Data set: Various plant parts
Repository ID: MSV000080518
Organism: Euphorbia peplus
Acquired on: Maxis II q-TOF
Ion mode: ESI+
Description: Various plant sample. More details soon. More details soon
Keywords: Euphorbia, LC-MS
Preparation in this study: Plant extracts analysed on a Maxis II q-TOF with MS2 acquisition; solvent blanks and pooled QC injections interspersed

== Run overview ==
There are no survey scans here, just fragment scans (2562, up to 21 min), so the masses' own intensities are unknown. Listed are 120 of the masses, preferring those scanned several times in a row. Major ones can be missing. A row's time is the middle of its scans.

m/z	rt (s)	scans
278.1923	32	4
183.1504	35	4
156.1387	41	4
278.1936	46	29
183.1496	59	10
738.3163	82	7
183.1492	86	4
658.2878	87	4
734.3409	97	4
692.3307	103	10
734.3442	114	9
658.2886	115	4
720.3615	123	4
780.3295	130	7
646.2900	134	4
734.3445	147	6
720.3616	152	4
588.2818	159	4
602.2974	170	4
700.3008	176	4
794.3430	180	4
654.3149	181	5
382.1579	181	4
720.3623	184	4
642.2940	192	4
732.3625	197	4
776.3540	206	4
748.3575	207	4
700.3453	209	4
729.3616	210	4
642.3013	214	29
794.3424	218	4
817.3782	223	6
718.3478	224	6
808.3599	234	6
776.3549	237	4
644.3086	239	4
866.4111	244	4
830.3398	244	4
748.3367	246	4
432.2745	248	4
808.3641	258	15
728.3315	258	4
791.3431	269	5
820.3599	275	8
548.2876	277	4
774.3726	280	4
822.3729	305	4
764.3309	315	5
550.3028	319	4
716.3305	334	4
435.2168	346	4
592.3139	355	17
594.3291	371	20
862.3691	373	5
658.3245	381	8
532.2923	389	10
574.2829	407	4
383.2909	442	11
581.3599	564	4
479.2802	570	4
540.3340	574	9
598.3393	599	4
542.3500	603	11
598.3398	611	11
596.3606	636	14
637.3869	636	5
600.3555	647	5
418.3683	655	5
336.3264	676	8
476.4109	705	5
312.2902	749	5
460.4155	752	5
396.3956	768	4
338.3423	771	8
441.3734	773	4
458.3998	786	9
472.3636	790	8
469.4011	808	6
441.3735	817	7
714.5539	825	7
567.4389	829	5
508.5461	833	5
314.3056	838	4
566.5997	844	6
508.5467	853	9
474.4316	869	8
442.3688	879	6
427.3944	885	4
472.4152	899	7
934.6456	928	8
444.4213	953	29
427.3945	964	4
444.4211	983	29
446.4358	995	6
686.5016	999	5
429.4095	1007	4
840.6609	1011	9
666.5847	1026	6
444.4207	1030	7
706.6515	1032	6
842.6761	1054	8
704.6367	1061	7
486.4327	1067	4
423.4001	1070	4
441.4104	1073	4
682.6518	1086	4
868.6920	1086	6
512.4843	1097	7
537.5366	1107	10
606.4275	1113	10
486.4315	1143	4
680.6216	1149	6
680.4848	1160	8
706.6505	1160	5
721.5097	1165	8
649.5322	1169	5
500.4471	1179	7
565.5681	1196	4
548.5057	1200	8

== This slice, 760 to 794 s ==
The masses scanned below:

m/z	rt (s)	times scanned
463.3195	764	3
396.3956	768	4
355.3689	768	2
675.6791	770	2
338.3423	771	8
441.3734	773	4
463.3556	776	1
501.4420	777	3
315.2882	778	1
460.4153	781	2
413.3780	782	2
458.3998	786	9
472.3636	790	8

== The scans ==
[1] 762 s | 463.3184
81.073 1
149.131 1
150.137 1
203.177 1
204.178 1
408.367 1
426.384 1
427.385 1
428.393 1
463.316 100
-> The ion is C29H44NaO3+. Another ion of the same compound would help confirm this.

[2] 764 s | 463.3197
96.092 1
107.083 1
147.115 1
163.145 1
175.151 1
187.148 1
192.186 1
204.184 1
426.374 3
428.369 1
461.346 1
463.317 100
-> The ion is C29H44NaO3+. (p = 0.93). Class: Prenol lipids. Another ion of the same compound would help confirm this.
Assigned peaks: 463.317 C29H44NaO3+ precursor; 187.148 C14H19+

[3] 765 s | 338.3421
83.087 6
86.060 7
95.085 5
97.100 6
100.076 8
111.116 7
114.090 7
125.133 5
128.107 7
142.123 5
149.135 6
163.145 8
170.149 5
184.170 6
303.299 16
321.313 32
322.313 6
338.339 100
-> Ion C22H44NO+, likely [M+H]+ of C22H43NO; structure open. (p = 0.96).
Assigned peaks: 338.339 C22H44NO+ precursor; 322.313 C21H40NO+ loss of CH4; 321.313 C22H41O+ loss of NH3; 184.170 C11H22NO+; 142.123 C8H16NO+; 128.107 C7H14NO+; 125.133 C9H17+; 114.090 C6H12NO+; 111.116 C8H15+; 100.076 C5H10NO+; 97.100 C7H13+; 95.085 C7H11+; 86.060 C4H8NO+; 83.087 C6H11+

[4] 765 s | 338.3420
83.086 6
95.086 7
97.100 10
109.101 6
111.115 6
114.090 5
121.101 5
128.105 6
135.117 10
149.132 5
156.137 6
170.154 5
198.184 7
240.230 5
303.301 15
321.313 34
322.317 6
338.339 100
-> The ion is C22H44NO+. (p = 1.00). Class: Fatty Acyls.
Assigned peaks: 338.339 C22H44NO+ precursor; 321.313 C22H41O+ loss of NH3; 303.301 C22H39+ loss of H2O + NH3; 240.230 C15H30NO+ loss of C7H14; 198.184 C12H24NO+; 170.154 C10H20NO+; 156.137 C9H18NO+; 149.132 C11H17+; 135.117 C10H15+; 128.105 C7H14NO+; 121.101 C9H13+; 114.090 C6H12NO+; 111.115 C8H15+; 109.101 C8H13+; 97.100 C7H13+; 95.086 C7H11+; 83.086 C6H11+

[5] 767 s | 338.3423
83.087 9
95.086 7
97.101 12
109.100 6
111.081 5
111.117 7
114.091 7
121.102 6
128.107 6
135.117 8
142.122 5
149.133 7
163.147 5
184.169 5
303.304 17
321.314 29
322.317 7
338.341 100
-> The ion is C22H44NO+. (p = 1.00).
Assigned peaks: 338.341 C22H44NO+ precursor; 321.314 C22H41O+ loss of NH3; 303.304 C22H39+ loss of H2O + NH3; 184.169 C11H22NO+; 163.147 C12H19+; 149.133 C11H17+; 142.122 C8H16NO+; 135.117 C10H15+; 128.107 C7H14NO+; 121.102 C9H13+; 114.091 C6H12NO+; 111.117 C8H15+; 111.081 C7H11O+; 109.100 C8H13+; 97.101 C7H13+; 95.086 C7H11+; 83.087 C6H11+

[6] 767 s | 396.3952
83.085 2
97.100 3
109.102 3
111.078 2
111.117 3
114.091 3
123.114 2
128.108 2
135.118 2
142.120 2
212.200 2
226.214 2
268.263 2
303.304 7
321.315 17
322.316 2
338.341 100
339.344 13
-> Ion formula probably C24H50N3O+. Another ion of the same compound would help confirm this. (p = 0.77).
Assigned peaks: 338.341 C22H44NO+ loss of C2H6N2; 321.315 C22H41O+ loss of C2H9N3; 303.304 C22H39+

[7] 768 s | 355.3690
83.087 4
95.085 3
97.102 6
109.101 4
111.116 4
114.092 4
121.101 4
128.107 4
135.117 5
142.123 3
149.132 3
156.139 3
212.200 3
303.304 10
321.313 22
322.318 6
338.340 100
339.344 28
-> Comes out with scan 3, and the two masses fit one molecule, C22H43NO, as [M+H]+ there and [M+NH4]+ here. That would make the ion C22H47N2O+.
Assigned peaks: 338.340 C22H44NO+ loss of NH3; 135.117 C10H15+; 111.116 C8H15+; 97.102 C7H13+

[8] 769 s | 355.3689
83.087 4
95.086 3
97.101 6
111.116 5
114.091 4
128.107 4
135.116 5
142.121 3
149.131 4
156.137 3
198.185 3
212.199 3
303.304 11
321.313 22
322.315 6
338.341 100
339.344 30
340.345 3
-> Comes out with scan 3, and together they fit one molecule, C22H43NO, as [M+H]+ there and [M+NH4]+ here. That would make the ion C22H47N2O+.
Assigned peaks: 338.341 C22H44NO+ loss of NH3; 135.116 C10H15+; 111.116 C8H15+; 97.101 C7H13+

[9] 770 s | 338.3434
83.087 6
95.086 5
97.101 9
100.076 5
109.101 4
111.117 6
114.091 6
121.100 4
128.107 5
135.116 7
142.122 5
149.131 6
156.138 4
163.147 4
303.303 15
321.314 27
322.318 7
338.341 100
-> The ion is C22H44NO+. (p = 1.00).
Assigned peaks: 338.341 C22H44NO+ precursor; 321.314 C22H41O+ loss of NH3; 303.303 C22H39+ loss of H2O + NH3; 163.147 C12H19+; 156.138 C9H18NO+; 149.131 C11H17+; 142.122 C8H16NO+; 135.116 C10H15+; 128.107 C7H14NO+; 121.100 C9H13+; 114.091 C6H12NO+; 111.117 C8H15+; 109.101 C8H13+; 100.076 C5H10NO+; 97.101 C7H13+; 95.086 C7H11+; 83.087 C6H11+

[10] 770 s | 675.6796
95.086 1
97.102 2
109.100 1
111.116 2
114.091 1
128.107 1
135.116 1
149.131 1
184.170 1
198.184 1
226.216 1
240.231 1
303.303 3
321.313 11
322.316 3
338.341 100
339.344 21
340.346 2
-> Appears at about the same time as scan 3, and the two masses fit one molecule, C22H43NO, as [M+H]+ there and [2M+H]+ here. The ion is then C44H87N2O2+.
Assigned peaks: 338.341 C22H44NO+; 321.313 C22H41O+

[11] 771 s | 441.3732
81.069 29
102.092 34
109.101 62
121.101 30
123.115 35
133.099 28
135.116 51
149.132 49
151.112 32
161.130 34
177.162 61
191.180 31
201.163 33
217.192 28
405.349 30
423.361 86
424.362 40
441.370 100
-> The ion is C30H49O2+. (p = 1.00).
Assigned peaks: 441.370 C30H49O2+ precursor; 423.361 C30H47O+ loss of H2O; 405.349 C30H45+ loss of 2 H2O; 201.163 C15H21+; 191.180 C14H23+; 177.162 C13H21+; 161.130 C12H17+; 151.112 C10H15O+; 149.132 C11H17+; 135.116 C10H15+; 133.099 C10H13+; 123.115 C9H15+; 121.101 C9H13+; 109.101 C8H13+; 81.069 C6H9+
Possible structures for C30H48O2 [M+H]+ (probability): allobetulone, CC1(C)CCC23CCC4(C)C(CCC5C6(C)CCC(=O)C(C)(C)C6CCC54C)C2C1OC3, p=0.06; Canophyllal, CC1C(=O)CCC2C1(C)CCC1C2(C)CCC2(C)C3CC(C)(C)CCC3(C=O)CCC12C, p=0.06; betulone, C=C(C)C1CCC2(CO)CCC3(C)C(CCC4C5(C)CCC(=O)C(C)(C)C5CCC43C)C12, p=0.04; CC1(C)CCC23CCC4(C)C(CCC5C6(C)CC(=O)CC(C)(C)C6CCC54C)C2C1OC3, p=0.03; none of these, p=0.81

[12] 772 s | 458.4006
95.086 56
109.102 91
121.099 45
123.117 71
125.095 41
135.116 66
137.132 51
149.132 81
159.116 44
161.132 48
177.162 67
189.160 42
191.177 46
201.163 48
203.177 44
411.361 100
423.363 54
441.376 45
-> The ion is C30H52NO2+. (p = 1.00).
Assigned peaks: 441.376 C30H49O2+ loss of NH3; 423.363 C30H47O+ loss of H2O + NH3; 411.361 C29H47O+ loss of CH5NO; 203.177 C15H23+; 201.163 C15H21+; 191.177 C14H23+; 177.162 C13H21+; 161.132 C12H17+; 159.116 C12H15+; 149.132 C11H17+; 137.132 C10H17+; 135.116 C10H15+; 125.095 C8H13O+; 123.117 C9H15+; 121.099 C9H13+; 109.102 C8H13+; 95.086 C7H11+

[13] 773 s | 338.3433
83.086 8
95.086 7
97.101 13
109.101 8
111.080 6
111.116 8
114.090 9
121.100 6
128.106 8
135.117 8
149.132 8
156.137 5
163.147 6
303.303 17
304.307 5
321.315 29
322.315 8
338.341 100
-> The ion is C22H44NO+. (p = 1.00).
Assigned peaks: 338.341 C22H44NO+ precursor; 321.315 C22H41O+ loss of NH3; 303.303 C22H39+ loss of H2O + NH3; 163.147 C12H19+; 156.137 C9H18NO+; 149.132 C11H17+; 135.117 C10H15+; 128.106 C7H14NO+; 121.100 C9H13+; 114.090 C6H12NO+; 111.116 C8H15+; 111.080 C7H11O+; 109.101 C8H13+; 97.101 C7H13+; 95.086 C7H11+; 83.086 C6H11+

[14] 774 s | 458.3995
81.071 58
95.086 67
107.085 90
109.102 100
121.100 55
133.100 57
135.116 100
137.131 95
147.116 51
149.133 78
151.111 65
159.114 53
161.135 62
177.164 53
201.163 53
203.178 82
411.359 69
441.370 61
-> The ion is C30H52NO2+. (p = 1.00). Class: Prenol lipids.
Assigned peaks: 441.370 C30H49O2+ loss of NH3; 411.359 C29H47O+ loss of CH5NO; 203.178 C15H23+; 201.163 C15H21+; 177.164 C13H21+; 151.111 C10H15O+; 149.133 C11H17+; 147.116 C11H15+; 137.131 C10H17+; 135.116 C10H15+; 133.100 C10H13+; 121.100 C9H13+; 109.102 C8H13+; 107.085 C8H11+; 95.086 C7H11+; 81.071 C6H9+

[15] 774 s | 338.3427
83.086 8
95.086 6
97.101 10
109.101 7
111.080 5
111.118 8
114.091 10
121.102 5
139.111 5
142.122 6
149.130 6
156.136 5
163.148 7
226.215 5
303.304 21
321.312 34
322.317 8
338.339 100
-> The ion is C22H44NO+. (p = 1.00).
Assigned peaks: 338.339 C22H44NO+ precursor; 321.312 C22H41O+ loss of NH3; 303.304 C22H39+ loss of H2O + NH3; 226.215 C14H28NO+; 163.148 C12H19+; 156.136 C9H18NO+; 142.122 C8H16NO+; 139.111 C9H15O+; 121.102 C9H13+; 114.091 C6H12NO+; 111.118 C8H15+; 111.080 C7H11O+; 109.101 C8H13+; 97.101 C7H13+; 95.086 C7H11+; 83.086 C6H11+

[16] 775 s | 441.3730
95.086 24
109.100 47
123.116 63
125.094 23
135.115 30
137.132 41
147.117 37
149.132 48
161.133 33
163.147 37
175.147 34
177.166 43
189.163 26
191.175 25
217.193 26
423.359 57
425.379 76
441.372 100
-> The ion is C30H49O2+. This scan alone may not settle the call. (p = 0.98).
Assigned peaks: 441.372 C30H49O2+ precursor; 423.359 C30H47O+ loss of H2O; 217.193 C16H25+; 189.163 C14H21+; 175.147 C13H19+; 163.147 C12H19+; 161.133 C12H17+; 149.132 C11H17+; 147.117 C11H15+; 137.132 C10H17+; 135.115 C10H15+; 123.116 C9H15+; 109.100 C8H13+; 95.086 C7H11+

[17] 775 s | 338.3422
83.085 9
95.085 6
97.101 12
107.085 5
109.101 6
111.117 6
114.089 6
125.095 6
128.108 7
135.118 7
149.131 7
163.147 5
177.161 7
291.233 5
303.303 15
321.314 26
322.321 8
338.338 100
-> The ion is C22H44NO+. (p = 1.00).
Assigned peaks: 338.338 C22H44NO+ precursor; 321.314 C22H41O+ loss of NH3; 303.303 C22H39+ loss of H2O + NH3; 177.161 C13H21+; 163.147 C12H19+; 149.131 C11H17+; 128.108 C7H14NO+; 125.095 C8H13O+; 114.089 C6H12NO+; 111.117 C8H15+; 109.101 C8H13+; 107.085 C8H11+; 97.101 C7H13+; 95.085 C7H11+; 83.085 C6H11+

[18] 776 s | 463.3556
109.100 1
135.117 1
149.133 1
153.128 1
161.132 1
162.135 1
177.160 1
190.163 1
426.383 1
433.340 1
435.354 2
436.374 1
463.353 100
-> The ion is C30H48NaO2+. Another ion of the same compound would help confirm this. (p = 0.95).
Assigned peaks: 463.353 C30H48NaO2+ precursor; 435.354 C29H48NaO+ loss of CO; 433.340 C29H46NaO+ loss of CH2O; 161.132 C12H17+; 153.128 C10H17O+; 149.133 C11H17+; 135.117 C10H15+

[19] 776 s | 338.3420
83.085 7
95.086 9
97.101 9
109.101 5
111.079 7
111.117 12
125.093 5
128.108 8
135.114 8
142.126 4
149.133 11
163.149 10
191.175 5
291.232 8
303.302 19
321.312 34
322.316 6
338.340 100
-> Ion C22H44NO+, likely [M+H]+ of C22H43NO; structure open. (p = 0.97).
Assigned peaks: 338.340 C22H44NO+ precursor; 321.312 C22H41O+ loss of NH3; 303.302 C22H39+ loss of H2O + NH3; 163.149 C12H19+; 149.133 C11H17+; 128.108 C7H14NO+; 111.117 C8H15+; 111.079 C7H11O+; 109.101 C8H13+; 97.101 C7H13+; 95.086 C7H11+; 83.085 C6H11+

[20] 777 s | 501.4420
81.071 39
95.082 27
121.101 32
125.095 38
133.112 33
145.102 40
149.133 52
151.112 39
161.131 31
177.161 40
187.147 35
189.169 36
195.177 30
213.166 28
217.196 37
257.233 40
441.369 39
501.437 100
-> The ion is C32H57N2O2+. Another ion of the same compound would help confirm this. (p = 0.95).
Assigned peaks: 501.437 C32H57N2O2+ precursor; 441.369 C30H49O2+ loss of C2H8N2; 217.196 C16H25+; 187.147 C14H19+; 177.161 C13H21+; 161.131 C12H17+; 151.112 C10H15O+; 149.133 C11H17+; 145.102 C11H13+; 125.095 C8H13O+; 121.101 C9H13+; 81.071 C6H9+

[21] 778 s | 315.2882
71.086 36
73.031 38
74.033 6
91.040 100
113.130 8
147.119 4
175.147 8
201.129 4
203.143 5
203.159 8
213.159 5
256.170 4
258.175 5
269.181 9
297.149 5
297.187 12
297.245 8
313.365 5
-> Ion formula probably C19H39O3+. (p = 0.63).
Assigned peaks: 113.130 C8H17+; 91.040 C3H7O3+; 71.086 C5H11+

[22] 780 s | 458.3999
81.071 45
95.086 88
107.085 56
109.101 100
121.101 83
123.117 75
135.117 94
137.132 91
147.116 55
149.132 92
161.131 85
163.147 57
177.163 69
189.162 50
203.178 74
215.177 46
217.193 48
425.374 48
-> Ion C30H52NO2+, likely [M+NH4]+ of C30H48O2; structure open. (p = 0.89).
Assigned peaks: 217.193 C16H25+; 215.177 C16H23+; 203.178 C15H23+; 189.162 C14H21+; 177.163 C13H21+; 163.147 C12H19+; 161.131 C12H17+; 149.132 C11H17+; 147.116 C11H15+; 137.132 C10H17+; 135.117 C10H15+; 123.117 C9H15+; 121.101 C9H13+; 109.101 C8H13+; 107.085 C8H11+; 95.086 C7H11+; 81.071 C6H9+

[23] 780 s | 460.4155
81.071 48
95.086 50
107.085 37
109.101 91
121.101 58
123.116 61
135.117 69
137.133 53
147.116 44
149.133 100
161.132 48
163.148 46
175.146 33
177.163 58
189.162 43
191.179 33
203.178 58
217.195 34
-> Ion C30H54NO2+, likely [M+NH4]+ of C30H50O2; structure open. (p = 0.93).
Assigned peaks: 217.195 C16H25+; 203.178 C15H23+; 191.179 C14H23+; 189.162 C14H21+; 177.163 C13H21+; 175.146 C13H19+; 163.148 C12H19+; 161.132 C12H17+; 149.133 C11H17+; 147.116 C11H15+; 137.133 C10H17+; 135.117 C10H15+; 123.116 C9H15+; 121.101 C9H13+; 109.101 C8H13+; 107.085 C8H11+; 95.086 C7H11+; 81.071 C6H9+
Possible structures for C30H50O2 [M+NH4]+ (probability): diepoxysqualene, CC(=CCCC=C(C)CCC=C(C)CCC1OC1(C)C)CCC=C(C)CCC1OC1(C)C, p=0.10; none of these, p=0.90

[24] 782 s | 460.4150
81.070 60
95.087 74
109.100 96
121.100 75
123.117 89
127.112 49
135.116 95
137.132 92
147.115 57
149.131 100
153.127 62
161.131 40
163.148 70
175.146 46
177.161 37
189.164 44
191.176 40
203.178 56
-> The ion is C30H54NO2+. (p = 1.00).
Assigned peaks: 203.178 C15H23+; 189.164 C14H21+; 175.146 C13H19+; 163.148 C12H19+; 161.131 C12H17+; 153.127 C10H17O+; 149.131 C11H17+; 147.115 C11H15+; 137.132 C10H17+; 135.116 C10H15+; 127.112 C8H15O+; 123.117 C9H15+; 121.100 C9H13+; 109.100 C8H13+; 95.087 C7H11+; 81.070 C6H9+

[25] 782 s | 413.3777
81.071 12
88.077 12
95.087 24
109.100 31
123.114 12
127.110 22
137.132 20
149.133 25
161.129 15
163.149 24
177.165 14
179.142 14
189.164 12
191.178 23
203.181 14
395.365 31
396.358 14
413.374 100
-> The ion is C29H49O+. (p = 0.96).
Assigned peaks: 413.374 C29H49O+ precursor; 395.365 C29H47+ loss of H2O; 203.181 C15H23+; 191.178 C14H23+; 189.164 C14H21+; 179.142 C12H19O+; 177.165 C13H21+; 163.149 C12H19+; 149.133 C11H17+; 137.132 C10H17+; 127.110 C8H15O+; 109.100 C8H13+; 95.087 C7H11+; 81.071 C6H9+

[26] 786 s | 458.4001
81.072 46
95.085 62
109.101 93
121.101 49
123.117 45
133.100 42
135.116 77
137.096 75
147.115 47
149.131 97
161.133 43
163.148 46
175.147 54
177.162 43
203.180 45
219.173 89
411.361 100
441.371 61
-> The ion is C30H52NO2+. (p = 1.00).
Assigned peaks: 441.371 C30H49O2+ loss of NH3; 411.361 C29H47O+ loss of CH5NO; 219.173 C15H23O+; 203.180 C15H23+; 177.162 C13H21+; 175.147 C13H19+; 163.148 C12H19+; 161.133 C12H17+; 149.131 C11H17+; 147.115 C11H15+; 137.096 C9H13O+; 135.116 C10H15+; 133.100 C10H13+; 123.117 C9H15+; 121.101 C9H13+; 109.101 C8H13+; 95.085 C7H11+

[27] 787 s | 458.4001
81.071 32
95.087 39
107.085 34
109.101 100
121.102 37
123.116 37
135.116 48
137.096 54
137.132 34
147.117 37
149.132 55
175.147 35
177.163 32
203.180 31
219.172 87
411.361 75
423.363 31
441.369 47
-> The ion is C30H52NO2+. (p = 1.00).
Assigned peaks: 441.369 C30H49O2+ loss of NH3; 423.363 C30H47O+ loss of H2O + NH3; 411.361 C29H47O+ loss of CH5NO; 219.172 C15H23O+; 203.180 C15H23+; 177.163 C13H21+; 175.147 C13H19+; 149.132 C11H17+; 147.117 C11H15+; 137.132 C10H17+; 137.096 C9H13O+; 135.116 C10H15+; 123.116 C9H15+; 121.102 C9H13+; 109.101 C8H13+; 107.085 C8H11+; 95.087 C7H11+; 81.071 C6H9+

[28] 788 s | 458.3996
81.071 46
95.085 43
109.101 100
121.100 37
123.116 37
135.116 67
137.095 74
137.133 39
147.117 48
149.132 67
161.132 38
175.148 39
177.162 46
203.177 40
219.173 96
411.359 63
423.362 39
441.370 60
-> The ion is C30H52NO2+. (p = 1.00).
Assigned peaks: 441.370 C30H49O2+ loss of NH3; 423.362 C30H47O+ loss of H2O + NH3; 411.359 C29H47O+ loss of CH5NO; 219.173 C15H23O+; 203.177 C15H23+; 177.162 C13H21+; 175.148 C13H19+; 161.132 C12H17+; 149.132 C11H17+; 147.117 C11H15+; 137.133 C10H17+; 137.095 C9H13O+; 135.116 C10H15+; 123.116 C9H15+; 121.100 C9H13+; 109.101 C8H13+; 95.085 C7H11+; 81.071 C6H9+

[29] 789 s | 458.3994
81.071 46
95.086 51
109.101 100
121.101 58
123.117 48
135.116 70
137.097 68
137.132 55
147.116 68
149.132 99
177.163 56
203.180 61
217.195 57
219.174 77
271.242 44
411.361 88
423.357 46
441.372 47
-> The ion is C30H52NO2+. (p = 1.00).
Assigned peaks: 441.372 C30H49O2+ loss of NH3; 423.357 C30H47O+ loss of H2O + NH3; 411.361 C29H47O+ loss of CH5NO; 271.242 C20H31+; 219.174 C15H23O+; 217.195 C16H25+; 203.180 C15H23+; 177.163 C13H21+; 149.132 C11H17+; 147.116 C11H15+; 137.132 C10H17+; 137.097 C9H13O+; 135.116 C10H15+; 123.117 C9H15+; 121.101 C9H13+; 109.101 C8H13+; 95.086 C7H11+; 81.071 C6H9+

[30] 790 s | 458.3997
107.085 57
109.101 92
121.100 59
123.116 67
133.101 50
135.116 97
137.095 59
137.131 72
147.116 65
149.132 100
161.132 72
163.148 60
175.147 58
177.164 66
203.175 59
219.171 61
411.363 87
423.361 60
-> The ion is C30H52NO2+. (p = 1.00).
Assigned peaks: 423.361 C30H47O+ loss of H2O + NH3; 411.363 C29H47O+ loss of CH5NO; 219.171 C15H23O+; 177.164 C13H21+; 175.147 C13H19+; 163.148 C12H19+; 161.132 C12H17+; 149.132 C11H17+; 147.116 C11H15+; 137.131 C10H17+; 137.095 C9H13O+; 135.116 C10H15+; 133.101 C10H13+; 123.116 C9H15+; 121.100 C9H13+; 109.101 C8H13+; 107.085 C8H11+

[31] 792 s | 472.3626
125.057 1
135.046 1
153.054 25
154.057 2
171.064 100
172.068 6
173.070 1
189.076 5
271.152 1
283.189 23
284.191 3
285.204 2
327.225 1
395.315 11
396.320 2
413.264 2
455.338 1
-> Ion formula probably C26H50NO6+. (p = 0.69).
Assigned peaks: 395.315 C24H43O4+ loss of C2H7NO2; 283.189 C16H27O4+; 189.076 C8H13O5+; 171.064 C8H11O4+; 153.054 C8H9O3+

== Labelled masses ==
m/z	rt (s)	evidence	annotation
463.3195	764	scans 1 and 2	probably C29H44NaO3+
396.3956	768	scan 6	tentatively C24H50N3O+
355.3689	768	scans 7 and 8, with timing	probably [M+NH4]+ of the molecule that gives 338.3423 (C22H43NO)
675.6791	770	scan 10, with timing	probably [2M+H]+ of the molecule that gives 338.3423 (C22H43NO)
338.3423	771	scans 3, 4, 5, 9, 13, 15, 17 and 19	probably C22H43NO [M+H]+
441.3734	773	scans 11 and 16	C30H49O2+
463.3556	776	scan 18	probably C30H48NaO2+
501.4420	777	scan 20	probably C32H57N2O2+
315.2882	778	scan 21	tentatively C19H39O3+
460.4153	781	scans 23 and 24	probably C30H50O2 [M+NH4]+
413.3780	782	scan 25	C29H49O+
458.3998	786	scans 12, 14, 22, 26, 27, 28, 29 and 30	probably C30H48O2 [M+NH4]+
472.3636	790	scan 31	tentatively C26H50NO6+

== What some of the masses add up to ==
- At 771 s, 3 masses probably come from one molecule, C22H43NO: 338.3423 [M+H]+, 355.3689 [M+NH4]+ and 675.6791 [2M+H]+.